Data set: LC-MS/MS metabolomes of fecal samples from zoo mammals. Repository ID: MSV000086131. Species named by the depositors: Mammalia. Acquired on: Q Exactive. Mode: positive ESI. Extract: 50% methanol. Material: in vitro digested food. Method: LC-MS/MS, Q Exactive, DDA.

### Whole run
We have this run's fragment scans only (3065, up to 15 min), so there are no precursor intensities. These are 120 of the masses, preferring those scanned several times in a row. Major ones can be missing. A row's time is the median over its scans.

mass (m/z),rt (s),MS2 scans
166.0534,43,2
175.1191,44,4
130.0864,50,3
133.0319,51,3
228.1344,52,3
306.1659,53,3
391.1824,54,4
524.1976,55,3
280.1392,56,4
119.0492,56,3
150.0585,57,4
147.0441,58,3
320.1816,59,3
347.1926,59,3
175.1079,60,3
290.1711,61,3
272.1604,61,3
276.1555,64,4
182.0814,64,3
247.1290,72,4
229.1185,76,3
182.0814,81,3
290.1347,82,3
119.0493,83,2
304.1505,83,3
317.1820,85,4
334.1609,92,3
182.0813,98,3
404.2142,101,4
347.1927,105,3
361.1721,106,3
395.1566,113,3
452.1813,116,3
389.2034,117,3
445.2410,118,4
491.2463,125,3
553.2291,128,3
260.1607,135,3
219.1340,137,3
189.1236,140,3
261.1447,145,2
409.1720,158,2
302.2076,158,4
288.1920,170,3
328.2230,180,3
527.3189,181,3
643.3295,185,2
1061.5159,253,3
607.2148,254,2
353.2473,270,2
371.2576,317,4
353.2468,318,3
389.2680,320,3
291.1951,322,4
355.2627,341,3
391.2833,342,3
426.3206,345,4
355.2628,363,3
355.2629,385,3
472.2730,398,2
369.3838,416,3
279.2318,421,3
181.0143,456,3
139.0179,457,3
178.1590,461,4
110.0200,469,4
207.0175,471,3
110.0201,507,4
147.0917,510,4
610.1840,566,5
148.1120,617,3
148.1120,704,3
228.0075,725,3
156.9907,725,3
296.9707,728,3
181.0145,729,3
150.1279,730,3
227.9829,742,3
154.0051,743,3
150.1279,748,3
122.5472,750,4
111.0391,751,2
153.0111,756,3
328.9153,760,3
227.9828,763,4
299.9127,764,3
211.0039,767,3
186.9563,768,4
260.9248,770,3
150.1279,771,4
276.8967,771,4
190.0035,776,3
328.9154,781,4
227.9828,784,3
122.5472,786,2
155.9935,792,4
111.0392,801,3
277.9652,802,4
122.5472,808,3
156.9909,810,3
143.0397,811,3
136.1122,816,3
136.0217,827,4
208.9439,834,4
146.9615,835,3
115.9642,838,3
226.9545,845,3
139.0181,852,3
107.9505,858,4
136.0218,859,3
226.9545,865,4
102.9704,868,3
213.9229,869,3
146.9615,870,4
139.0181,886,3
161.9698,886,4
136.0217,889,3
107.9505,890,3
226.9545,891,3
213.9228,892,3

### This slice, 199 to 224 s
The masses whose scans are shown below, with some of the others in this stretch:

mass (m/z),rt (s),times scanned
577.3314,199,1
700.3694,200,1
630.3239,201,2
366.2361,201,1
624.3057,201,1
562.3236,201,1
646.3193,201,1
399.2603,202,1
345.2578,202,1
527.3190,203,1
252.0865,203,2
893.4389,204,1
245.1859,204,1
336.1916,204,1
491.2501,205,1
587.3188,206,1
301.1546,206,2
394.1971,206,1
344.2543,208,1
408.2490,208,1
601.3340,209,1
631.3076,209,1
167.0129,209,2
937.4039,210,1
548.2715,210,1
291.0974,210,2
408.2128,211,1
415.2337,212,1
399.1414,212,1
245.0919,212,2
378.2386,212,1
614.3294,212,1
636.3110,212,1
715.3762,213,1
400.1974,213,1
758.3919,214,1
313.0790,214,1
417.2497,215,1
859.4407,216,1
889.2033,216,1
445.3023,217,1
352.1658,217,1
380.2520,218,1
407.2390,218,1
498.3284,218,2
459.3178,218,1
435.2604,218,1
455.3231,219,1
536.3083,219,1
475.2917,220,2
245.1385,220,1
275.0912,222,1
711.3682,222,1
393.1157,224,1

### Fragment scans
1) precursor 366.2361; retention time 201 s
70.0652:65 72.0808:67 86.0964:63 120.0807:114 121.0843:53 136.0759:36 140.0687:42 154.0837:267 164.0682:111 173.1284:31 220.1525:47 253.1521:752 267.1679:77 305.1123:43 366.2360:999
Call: Ion C17H33N3NaO4+, likely [M+Na]+ of C17H33N3O4; structure open.
Assigned peaks: 366.2360: C17H33N3NaO4+ precursor | 267.1679: C12H24N2NaO3+ (loss of C5H9NO) | 253.1521: C11H22N2NaO3+ | 173.1284: C8H17N2O2+ | 164.0682: C7H11NNaO2+ | 154.0837: C6H13NNaO2+ | 140.0687: C5H11NNaO2+ | 136.0759: C8H10NO+ | 120.0807: C8H10N+ | 86.0964: C5H12N+ | 72.0808: C4H10N+ | 70.0652: C4H8N+

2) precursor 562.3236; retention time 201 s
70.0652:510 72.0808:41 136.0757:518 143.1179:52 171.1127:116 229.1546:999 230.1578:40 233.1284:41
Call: Ion C28H44N5O7+, likely [M+H]+ of C28H43N5O7; structure open. Likely class: Polypeptides.
Assigned peaks: 233.1284: C13H17N2O2+ | 229.1546: C11H21N2O3+ | 171.1127: C8H15N2O2+ | 143.1179: C7H15N2O+ | 136.0757: C8H10NO+ | 72.0808: C4H10N+ | 70.0652: C4H8N+

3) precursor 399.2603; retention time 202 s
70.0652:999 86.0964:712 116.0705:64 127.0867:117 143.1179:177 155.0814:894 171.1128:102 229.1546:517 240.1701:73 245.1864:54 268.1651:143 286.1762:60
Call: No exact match. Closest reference: diprotin A, CCC(C)C(N)C(=O)N1CCCC1C(=O)NC(C(=O)O)C(C)CC ([M+H]+ 342.2387), shifted by +57.0215 (+C2H3NO). (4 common, 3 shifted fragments) So [M+H]+ of C19H34N4O5. Treat the relationship as a lead only.
Assigned peaks: 286.1762: C13H24N3O4+ | 268.1651: C13H22N3O3+ | 240.1701: C12H22N3O2+ | 229.1546: C11H21N2O3+ | 155.0814: C7H11N2O2+ | 143.1179: C7H15N2O+ | 127.0867: C6H11N2O+ | 116.0705: C5H10NO2+ | 86.0964: C5H12N+ | 70.0652: C4H8N+

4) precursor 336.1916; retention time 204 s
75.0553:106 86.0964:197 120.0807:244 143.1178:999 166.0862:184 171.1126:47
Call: Ion C17H26N3O4+, likely [M+H]+ of C17H25N3O4; structure open.
Ranked candidates for C17H25N3O4 [M+H]+: Gly-Ile-Phe, CCC(C)C(NC(=O)CN)C(=O)NC(Cc1ccccc1)C(=O)O (22%) | Gly-Leu-Phe, CC(C)CC(NC(=O)CN)C(=O)NC(Cc1ccccc1)C(=O)O (19%) | not listed (59%)
Assigned peaks: 171.1126: C8H15N2O2+ | 166.0862: C9H12NO2+ | 143.1178: C7H15N2O+ | 120.0807: C8H10N+ | 86.0964: C5H12N+ | 75.0553: C2H7N2O+

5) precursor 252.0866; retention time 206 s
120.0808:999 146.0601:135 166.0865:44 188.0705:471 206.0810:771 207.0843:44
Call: [M+H]+ of C12H13NO5, probably n-carboxyacetyl-d-phenylalanine, O=C(O)CC(=O)NC(Cc1ccccc1)C(=O)O. Likely class: Carboxylic acids and derivatives.
Ranked candidates for C12H13NO5 [M+H]+: n-carboxyacetyl-d-phenylalanine, O=C(O)CC(=O)NC(Cc1ccccc1)C(=O)O (75%) | not listed (25%)
Assigned peaks: 206.0810: C11H12NO3+ (loss of CH2O2) | 188.0705: C11H10NO2+ (loss of CH2O2 + H2O) | 166.0865: C9H12NO2+ (*NC(Cc1ccccc1)C(=O)O) | 146.0601: C9H8NO+ | 120.0808: C8H10N+ phenylalanine immonium

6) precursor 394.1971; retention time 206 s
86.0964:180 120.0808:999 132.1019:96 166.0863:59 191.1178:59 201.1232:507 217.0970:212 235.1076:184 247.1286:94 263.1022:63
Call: Ion C19H28N3O6+, likely [M+H]+ of C19H27N3O6; structure open. Likely class: Polypeptides.
Ranked candidates for C19H27N3O6 [M+H]+: Phe-Asp-Ile, CCC(C)C(NC(=O)C(CC(=O)O)NC(=O)C(N)Cc1ccccc1)C(=O)O (19%) | Phe-Asp-Leu, CC(C)CC(NC(=O)C(CC(=O)O)NC(=O)C(N)Cc1ccccc1)C(=O)O (13%) | not listed (68%)
Assigned peaks: 263.1022: C13H15N2O4+ | 247.1286: C10H19N2O5+ | 235.1076: C12H15N2O3+ | 217.0970: C12H13N2O2+ | 201.1232: C9H17N2O3+ | 191.1178: C11H15N2O+ | 166.0863: C9H12NO2+ | 132.1019: C6H14NO2+ | 120.0808: C8H10N+ | 86.0964: C5H12N+

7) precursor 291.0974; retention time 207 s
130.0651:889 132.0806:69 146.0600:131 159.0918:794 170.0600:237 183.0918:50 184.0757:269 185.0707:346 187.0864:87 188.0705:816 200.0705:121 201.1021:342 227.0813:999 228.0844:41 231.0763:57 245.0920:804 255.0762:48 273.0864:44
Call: Tentatively Malonyltryptophan, O=C(O)CC(=O)NC(Cc1c[nH]c2ccccc12)C(=O)O (C14H14N2O5, [M+H]+). Likely class: Carboxylic acids and derivatives.
Ranked candidates for C14H14N2O5 [M+H]+: Malonyltryptophan, O=C(O)CC(=O)NC(Cc1c[nH]c2ccccc12)C(=O)O (68%) | not listed (32%)
Assigned peaks: 273.0864: C14H13N2O4+ (loss of H2O) | 255.0762: C14H11N2O3+ (loss of 2 H2O) | 245.0920: C13H13N2O3+ (loss of CH2O2) | 231.0763: C12H11N2O3+ (loss of C2H4O2) | 227.0813: C13H11N2O2+ (loss of CH2O2 + H2O) | 201.1021: C12H13N2O+ (loss of C2H2O4) | 200.0705: C12H10NO2+ (loss of C2H5NO3) | 188.0705: C11H10NO2+ | 187.0864: C11H11N2O+ | 185.0707: C11H9N2O+ | 184.0757: C12H10NO+ | 183.0918: C12H11N2+ | 170.0600: C11H8NO+ | 159.0918: C10H11N2+ | 146.0600: C9H8NO+ | 132.0806: C9H10N+ | 130.0651: C9H8N+

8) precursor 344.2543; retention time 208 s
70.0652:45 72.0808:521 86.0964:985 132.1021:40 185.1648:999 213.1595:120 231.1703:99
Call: Ion C17H34N3O4+, likely [M+H]+ of C17H33N3O4; structure open. Likely class: Polypeptides.
Ranked candidates for C17H33N3O4 [M+H]+: Val-Ile-Ile, CCC(C)C(NC(=O)C(NC(=O)C(N)C(C)C)C(C)CC)C(=O)O (6%) | Val-Ile-Leu, CCC(C)C(NC(=O)C(N)C(C)C)C(=O)NC(CC(C)C)C(=O)O (4%) | Val-Leu-Ile, CCC(C)C(NC(=O)C(CC(C)C)NC(=O)C(N)C(C)C)C(=O)O (3%) | not listed (87%)
Assigned peaks: 231.1703: C11H23N2O3+ | 213.1595: C11H21N2O2+ | 185.1648: C10H21N2O+ | 132.1021: C6H14NO2+ | 86.0964: C5H12N+ | 72.0808: C4H10N+ | 70.0652: C4H8N+

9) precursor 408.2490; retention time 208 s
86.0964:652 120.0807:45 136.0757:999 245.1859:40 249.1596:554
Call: [M+H]+ of C21H33N3O5; a weak lead is Tyr-Leu-Ile, CCC(C)C(NC(=O)C(CC(C)C)NC(=O)C(N)Cc1ccc(O)cc1)C(=O)O or something close to it.
Ranked candidates for C21H33N3O5 [M+H]+: Tyr-Leu-Leu, CC(C)CC(NC(=O)C(CC(C)C)NC(=O)C(N)Cc1ccc(O)cc1)C(=O)O (4%) | Tyr-Leu-Ile, CCC(C)C(NC(=O)C(CC(C)C)NC(=O)C(N)Cc1ccc(O)cc1)C(=O)O (4%) | Neurotensin 11-13, CCC(C)C(NC(=O)C(N)Cc1ccc(O)cc1)C(=O)NC(CC(C)C)C(=O)O (3%) | Leu-Tyr-Ile, CCC(C)C(NC(=O)C(Cc1ccc(O)cc1)NC(=O)C(N)CC(C)C)C(=O)O (3%) | not listed (86%)
Assigned peaks: 249.1596: C14H21N2O2+ | 245.1859: C12H25N2O3+ | 136.0757: C8H10NO+ | 120.0807: C8H10N+ | 86.0964: C5H12N+

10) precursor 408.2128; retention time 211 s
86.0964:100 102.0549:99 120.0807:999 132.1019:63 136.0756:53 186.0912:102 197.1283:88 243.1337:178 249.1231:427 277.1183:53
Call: Ion C20H30N3O6+, likely [M+H]+ of C20H29N3O6; structure open. Likely class: Polypeptides.
Assigned peaks: 277.1183: C14H17N2O4+ | 249.1231: C13H17N2O3+ | 243.1337: C11H19N2O4+ | 197.1283: C10H17N2O2+ | 186.0912: C12H12NO+ | 136.0756: C8H10NO+ | 132.1019: C6H14NO2+ | 120.0807: C8H10N+ | 102.0549: C4H8NO2+ | 86.0964: C5H12N+

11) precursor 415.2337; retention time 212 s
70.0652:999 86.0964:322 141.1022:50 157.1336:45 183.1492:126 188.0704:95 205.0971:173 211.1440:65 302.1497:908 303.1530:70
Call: Ion C22H31N4O4+, likely [M+H]+ of C22H30N4O4; structure open. Likely class: Carboxylic acids and derivatives.
Ranked candidates for C22H30N4O4 [M+H]+: CC(C)CC(N)C(=O)N1CCCC1C(=O)NC(Cc1c[nH]c2ccccc12)C(=O)O (17%) | CCC(C)C(N)C(=O)N1CCCC1C(=O)NC(Cc1c[nH]c2ccccc12)C(=O)O (6%) | not listed (77%)
Assigned peaks: 302.1497: C16H20N3O3+ | 211.1440: C11H19N2O2+ | 205.0971: C11H13N2O2+ | 188.0704: C11H10NO2+ | 183.1492: C10H19N2O+ | 157.1336: C8H17N2O+ | 141.1022: C7H13N2O+ | 86.0964: C5H12N+ | 70.0652: C4H8N+

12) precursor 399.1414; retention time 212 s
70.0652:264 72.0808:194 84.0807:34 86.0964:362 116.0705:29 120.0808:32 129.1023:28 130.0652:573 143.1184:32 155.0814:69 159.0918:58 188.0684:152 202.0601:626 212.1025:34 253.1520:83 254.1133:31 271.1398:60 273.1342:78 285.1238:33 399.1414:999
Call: By mass alone: 159.0918 C10H11N2+, 155.0814 C7H11N2O2+, 143.1184 C7H15N2O+, 130.0652 C9H8N+, 120.0808 C8H10N+, 86.0964 C5H12N+, 84.0807 C5H10N+, 72.0808 C4H10N+, 70.0652 C4H8N+. Formula: undetermined. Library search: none.

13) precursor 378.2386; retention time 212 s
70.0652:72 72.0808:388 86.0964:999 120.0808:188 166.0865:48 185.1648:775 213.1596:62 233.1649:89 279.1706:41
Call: Ion C20H32N3O4+, likely [M+H]+ of C20H31N3O4; structure open. Likely class: Polypeptides.
Ranked candidates for C20H31N3O4 [M+H]+: Val-Leu-Phe, CC(C)CC(NC(=O)C(N)C(C)C)C(=O)NC(Cc1ccccc1)C(=O)O (19%) | Val-Ile-Phe, CCC(C)C(NC(=O)C(N)C(C)C)C(=O)NC(Cc1ccccc1)C(=O)O (8%) | not listed (73%)
Assigned peaks: 279.1706: C15H23N2O3+ (loss of C5H9NO) | 233.1649: C14H21N2O+ | 213.1596: C11H21N2O2+ | 185.1648: C10H21N2O+ | 166.0865: C9H12NO2+ | 120.0808: C8H10N+ | 86.0964: C5H12N+ | 72.0808: C4H10N+ | 70.0652: C4H8N+

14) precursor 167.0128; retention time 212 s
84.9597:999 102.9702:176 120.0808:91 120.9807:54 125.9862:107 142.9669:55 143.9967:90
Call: Reads as inorganic or metal-containing ion.

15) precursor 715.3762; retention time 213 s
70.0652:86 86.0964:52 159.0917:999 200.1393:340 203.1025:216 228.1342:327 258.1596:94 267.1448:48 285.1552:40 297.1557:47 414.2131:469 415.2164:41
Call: Ion C34H51N8O9+, likely [M+H]+ of C34H50N8O9; structure open.
Assigned peaks: 297.1557: C13H21N4O4+ | 258.1596: C15H20N3O+ | 228.1342: C10H18N3O3+ | 203.1025: C8H15N2O4+ | 200.1393: C9H18N3O2+ | 159.0917: C10H11N2+ | 86.0964: C5H12N+ | 70.0652: C4H8N+

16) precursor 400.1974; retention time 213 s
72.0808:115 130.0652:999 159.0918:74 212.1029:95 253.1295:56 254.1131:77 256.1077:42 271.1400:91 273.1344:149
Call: Ranked ion formulas (unconfirmed): C20H26N5O4+ 0.57. If right, neutral C20H25N5O4, [M+H]+. Under C20H26N5O4+: assigned ions: 273.1344 C14H17N4O2+, 271.1400 C11H19N4O4+, 256.1077 C14H14N3O2+, 254.1131 C11H16N3O4+, 253.1295 C11H17N4O3+, 212.1029 C9H14N3O3+, 159.0918 C10H11N2+, 130.0652 C9H8N+, 72.0808 C4H10N+. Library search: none.

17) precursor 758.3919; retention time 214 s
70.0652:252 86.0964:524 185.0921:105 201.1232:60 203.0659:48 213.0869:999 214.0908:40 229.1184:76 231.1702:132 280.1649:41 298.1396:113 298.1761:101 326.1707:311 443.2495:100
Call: Ion C33H56N7O13+, likely [M+H]+ of C33H55N7O13; structure open.
Assigned peaks: 326.1707: C15H24N3O5+ | 298.1761: C14H24N3O4+ | 298.1396: C13H20N3O5+ | 280.1649: C14H22N3O3+ | 231.1702: C11H23N2O3+ | 229.1184: C10H17N2O4+ | 213.0869: C9H13N2O4+ | 203.0659: C7H11N2O5+ | 201.1232: C9H17N2O3+ | 185.0921: C8H13N2O3+ | 86.0964: C5H12N+ | 70.0652: C4H8N+

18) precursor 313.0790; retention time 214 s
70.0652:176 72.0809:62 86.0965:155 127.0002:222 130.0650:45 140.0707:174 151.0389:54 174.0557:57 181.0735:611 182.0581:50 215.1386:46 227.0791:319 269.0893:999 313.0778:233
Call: Comes out with scan 7, and together they fit one molecule, C14H14N2O5, as [M+H]+ there and [M+Na]+ here. Tentatively Malonyltryptophan, O=C(O)CC(=O)NC(Cc1c[nH]c2ccccc12)C(=O)O (C14H14N2O5, [M+Na]+).
Ranked candidates for C14H14N2O5 [M+Na]+: Malonyltryptophan, O=C(O)CC(=O)NC(Cc1c[nH]c2ccccc12)C(=O)O (58%) | not listed (42%)
Assigned peaks: 313.0778: C14H14N2NaO5+ precursor | 269.0893: C13H14N2NaO3+ (loss of CO2) | 227.0791: C11H12N2NaO2+ (loss of C3H2O3) | 182.0581: C10H9NNaO+ | 181.0735: C10H10N2Na+ | 174.0557: C10H8NO2+ | 151.0389: C8H7O3+ | 140.0707: C7H10NO2+ | 130.0650: C9H8N+ | 127.0002: C3H4NaO4+ | 72.0809: C4H10N+ | 70.0652: C4H8N+

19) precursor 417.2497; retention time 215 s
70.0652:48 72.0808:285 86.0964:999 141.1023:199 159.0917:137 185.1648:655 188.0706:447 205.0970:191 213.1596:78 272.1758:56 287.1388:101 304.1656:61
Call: [M+H]+ of C22H32N4O4; a weak lead is CCC(C)C(N)C(=O)NC(C(=O)NC(Cc1c[nH]c2ccccc12)C(=O)O)C(C)C or something close to it. Likely class: Polypeptides.
Ranked candidates for C22H32N4O4 [M+H]+: CCC(C)C(N)C(=O)NC(C(=O)NC(Cc1c[nH]c2ccccc12)C(=O)O)C(C)C (15%) | CCC(C)C(NC(=O)C(N)C(C)C)C(=O)NC(Cc1c[nH]c2ccccc12)C(=O)O (8%) | CC(C)CC(N)C(=O)NC(C(=O)NC(Cc1c[nH]c2ccccc12)C(=O)O)C(C)C (8%) | not listed (69%)
Assigned peaks: 304.1656: C16H22N3O3+ | 287.1388: C16H19N2O3+ | 272.1758: C16H22N3O+ | 213.1596: C11H21N2O2+ | 205.0970: C11H13N2O2+ | 188.0706: C11H10NO2+ | 185.1648: C10H21N2O+ | 159.0917: C10H11N2+ | 141.1023: C7H13N2O+ | 86.0964: C5H12N+ | 72.0808: C4H10N+ | 70.0652: C4H8N+

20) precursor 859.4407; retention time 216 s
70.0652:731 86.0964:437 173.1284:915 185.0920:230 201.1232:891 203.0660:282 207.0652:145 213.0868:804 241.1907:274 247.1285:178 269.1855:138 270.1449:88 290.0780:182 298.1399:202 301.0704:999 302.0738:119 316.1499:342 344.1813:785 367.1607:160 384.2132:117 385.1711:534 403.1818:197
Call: Ion C37H63N8O15+, likely [M+H]+ of C37H62N8O15; structure open.
Assigned peaks: 344.1813: C15H26N3O6+ | 316.1499: C13H22N3O6+ | 301.0704: C16H13O6+ | 270.1449: C12H20N3O4+ | 269.1855: C14H25N2O3+ | 247.1285: C10H19N2O5+ | 241.1907: C13H25N2O2+ | 213.0868: C9H13N2O4+ | 207.0652: C11H11O4+ | 203.0660: C7H11N2O5+ | 201.1232: C9H17N2O3+ | 185.0920: C8H13N2O3+ | 173.1284: C8H17N2O2+ | 86.0964: C5H12N+ | 70.0652: C4H8N+

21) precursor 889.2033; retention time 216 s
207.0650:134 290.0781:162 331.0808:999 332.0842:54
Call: [M+H]+ of C40H40O23; a weak lead is Tricin 7-[sinapoyl-(->2)-glucuronyl-(1->2)-glucuronide], COc1cc(C=CC(=O)OC2C(OC3C(Oc4cc(O)c5c(=O)cc(-c6cc(OC)c(O)c(OC)c6)oc5c4)OC(C(=O)O)C(O)C3O)OC(C(=O)O)C(O)C2O)cc(OC)c1O or something close to it. Likely class: Flavonoids.
Assigned peaks: 331.0808: C17H15O7+ | 290.0781: C15H14O6+• | 207.0650: C11H11O4+

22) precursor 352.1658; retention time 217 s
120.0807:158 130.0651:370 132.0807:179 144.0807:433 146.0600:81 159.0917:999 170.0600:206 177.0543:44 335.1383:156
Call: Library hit: Trp-Phe; C20H21N3O3; [M+H]+; NC(Cc1c[nH]c2ccccc12)C(=O)NC(Cc1ccccc1)C(=O)O.
Assigned peaks: 335.1383: C20H19N2O3+ (loss of NH3) | 170.0600: C11H8NO+ | 159.0917: C10H11N2+ tryptophan immonium | 146.0600: C9H8NO+ | 144.0807: C10H10N+ | 132.0807: C9H10N+ (*Cc1c[nH]c2ccccc12) | 130.0651: C9H8N+ indolylmethyl (quinolinium) | 120.0807: C8H10N+ phenylalanine immonium

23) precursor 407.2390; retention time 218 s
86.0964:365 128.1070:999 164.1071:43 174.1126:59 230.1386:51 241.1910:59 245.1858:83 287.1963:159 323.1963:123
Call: Ranked ion formulas (unconfirmed): C18H35N2O8+ 0.58. Under C18H35N2O8+: fragment formulas: 323.1963 C17H27N2O4+, 287.1963 C14H27N2O4+, 245.1858 C12H25N2O3+, 241.1910 C13H25N2O2+, 230.1386 C11H20NO4+, 174.1126 C8H16NO3+, 164.1071 C10H14NO+, 128.1070 C7H14NO+, 86.0964 C5H12N+. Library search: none.

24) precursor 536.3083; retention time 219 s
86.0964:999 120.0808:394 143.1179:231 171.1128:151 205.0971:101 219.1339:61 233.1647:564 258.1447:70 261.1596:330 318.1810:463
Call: Ion C26H42N5O7+, likely [M+H]+ of C26H41N5O7; structure open.
Assigned peaks: 318.1810: C17H24N3O3+ | 261.1596: C15H21N2O2+ | 258.1447: C11H20N3O4+ | 233.1647: C14H21N2O+ | 219.1339: C9H19N2O4+ | 205.0971: C11H13N2O2+ | 171.1128: C8H15N2O2+ | 143.1179: C7H15N2O+ | 120.0808: C8H10N+ | 86.0964: C5H12N+

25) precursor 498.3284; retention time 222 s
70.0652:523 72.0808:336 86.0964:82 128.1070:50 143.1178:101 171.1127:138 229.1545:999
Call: [M+H]+ of C24H43N5O6; a weak lead is CCC(C)C(N)C(=O)NC(C(=O)N1CCCC1C(=O)NC(C(=O)NC(C)C(=O)O)C(C)C)C(C)C or something close to it. Likely class: Polypeptides.
Assigned peaks: 229.1545: C11H21N2O3+ | 171.1127: C8H15N2O2+ | 143.1178: C7H15N2O+ | 128.1070: C7H14NO+ | 86.0964: C5H12N+ | 72.0808: C4H10N+ | 70.0652: C4H8N+

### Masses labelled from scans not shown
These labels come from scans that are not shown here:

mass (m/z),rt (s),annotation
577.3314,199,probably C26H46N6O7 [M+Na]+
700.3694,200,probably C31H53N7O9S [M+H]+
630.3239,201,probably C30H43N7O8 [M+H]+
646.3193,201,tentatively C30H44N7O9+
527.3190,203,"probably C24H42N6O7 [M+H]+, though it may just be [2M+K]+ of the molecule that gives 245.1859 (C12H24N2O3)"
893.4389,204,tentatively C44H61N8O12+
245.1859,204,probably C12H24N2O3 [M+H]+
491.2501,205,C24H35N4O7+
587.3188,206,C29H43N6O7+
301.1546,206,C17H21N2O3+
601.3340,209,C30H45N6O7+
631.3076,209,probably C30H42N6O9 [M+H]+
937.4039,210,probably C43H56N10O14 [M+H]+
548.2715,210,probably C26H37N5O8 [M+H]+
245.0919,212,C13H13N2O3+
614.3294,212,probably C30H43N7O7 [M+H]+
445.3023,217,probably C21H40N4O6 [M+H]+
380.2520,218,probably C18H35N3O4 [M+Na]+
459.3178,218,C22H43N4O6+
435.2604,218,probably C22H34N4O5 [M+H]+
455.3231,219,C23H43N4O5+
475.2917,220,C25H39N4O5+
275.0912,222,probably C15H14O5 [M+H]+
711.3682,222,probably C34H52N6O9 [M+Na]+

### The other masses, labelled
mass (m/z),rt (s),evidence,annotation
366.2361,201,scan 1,probably C17H33N3O4 [M+Na]+
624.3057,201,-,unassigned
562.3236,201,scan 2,probably C28H43N5O7 [M+H]+
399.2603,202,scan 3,probably C19H34N4O5 [M+H]+
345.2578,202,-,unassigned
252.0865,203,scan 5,"likely n-carboxyacetyl-d-phenylalanine, C12H13NO5 [M+H]+"
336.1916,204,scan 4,probably C17H25N3O4 [M+H]+
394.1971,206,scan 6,probably C19H27N3O6 [M+H]+
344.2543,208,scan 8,probably C17H33N3O4 [M+H]+
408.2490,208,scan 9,"tentatively Tyr-Leu-Ile or an isomer, C21H33N3O5 [M+H]+"
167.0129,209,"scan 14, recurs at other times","probably an inorganic or metal-containing ion (perhaps background, or a peak's tail)"
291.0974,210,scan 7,"tentatively Malonyltryptophan, C14H14N2O5 [M+H]+"
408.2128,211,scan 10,probably C20H29N3O6 [M+H]+
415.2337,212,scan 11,probably C22H30N4O4 [M+H]+
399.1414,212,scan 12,unassigned
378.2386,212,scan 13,probably C20H31N3O4 [M+H]+
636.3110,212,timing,probably [M+Na]+ of the molecule that gives 614.3294 (C30H43N7O7)
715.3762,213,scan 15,probably C34H50N8O9 [M+H]+
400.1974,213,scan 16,unassigned
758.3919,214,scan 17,probably C33H55N7O13 [M+H]+
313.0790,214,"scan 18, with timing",probably [M+Na]+ of the molecule that gives 291.0974 (tentatively Malonyltryptophan)
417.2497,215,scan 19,"tentatively CCC(C)C(N)C(=O)NC(C(=O)NC(Cc1c[nH]c2ccccc12)C(=O)O)C(C)C or an isomer, C22H32N4O4 [M+H]+"
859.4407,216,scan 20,probably C37H62N8O15 [M+H]+
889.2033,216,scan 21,"tentatively Tricin 7-[sinapoyl-(->2)-glucuronyl-(1->2)-glucuronide] or an isomer, C40H40O23 [M+H]+"
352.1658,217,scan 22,"putatively Trp-Phe, C20H21N3O3 [M+H]+"
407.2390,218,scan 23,unassigned
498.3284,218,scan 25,"tentatively CCC(C)C(N)C(=O)NC(C(=O)N1CCCC1C(=O)NC(C(=O)NC(C)C(=O)O)C(C)C)C(C)C or an isomer, C24H43N5O6 [M+H]+"
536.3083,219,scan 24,probably C26H41N5O7 [M+H]+
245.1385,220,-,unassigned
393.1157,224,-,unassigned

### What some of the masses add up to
- At 210 s, 2 masses probably come from one molecule, tentatively Malonyltryptophan (C14H14N2O5): 291.0974 [M+H]+ and 313.0790 [M+Na]+.
- At 212 s, 2 masses probably come from one molecule, C30H43N7O7: 614.3294 [M+H]+ and 636.3110 [M+Na]+.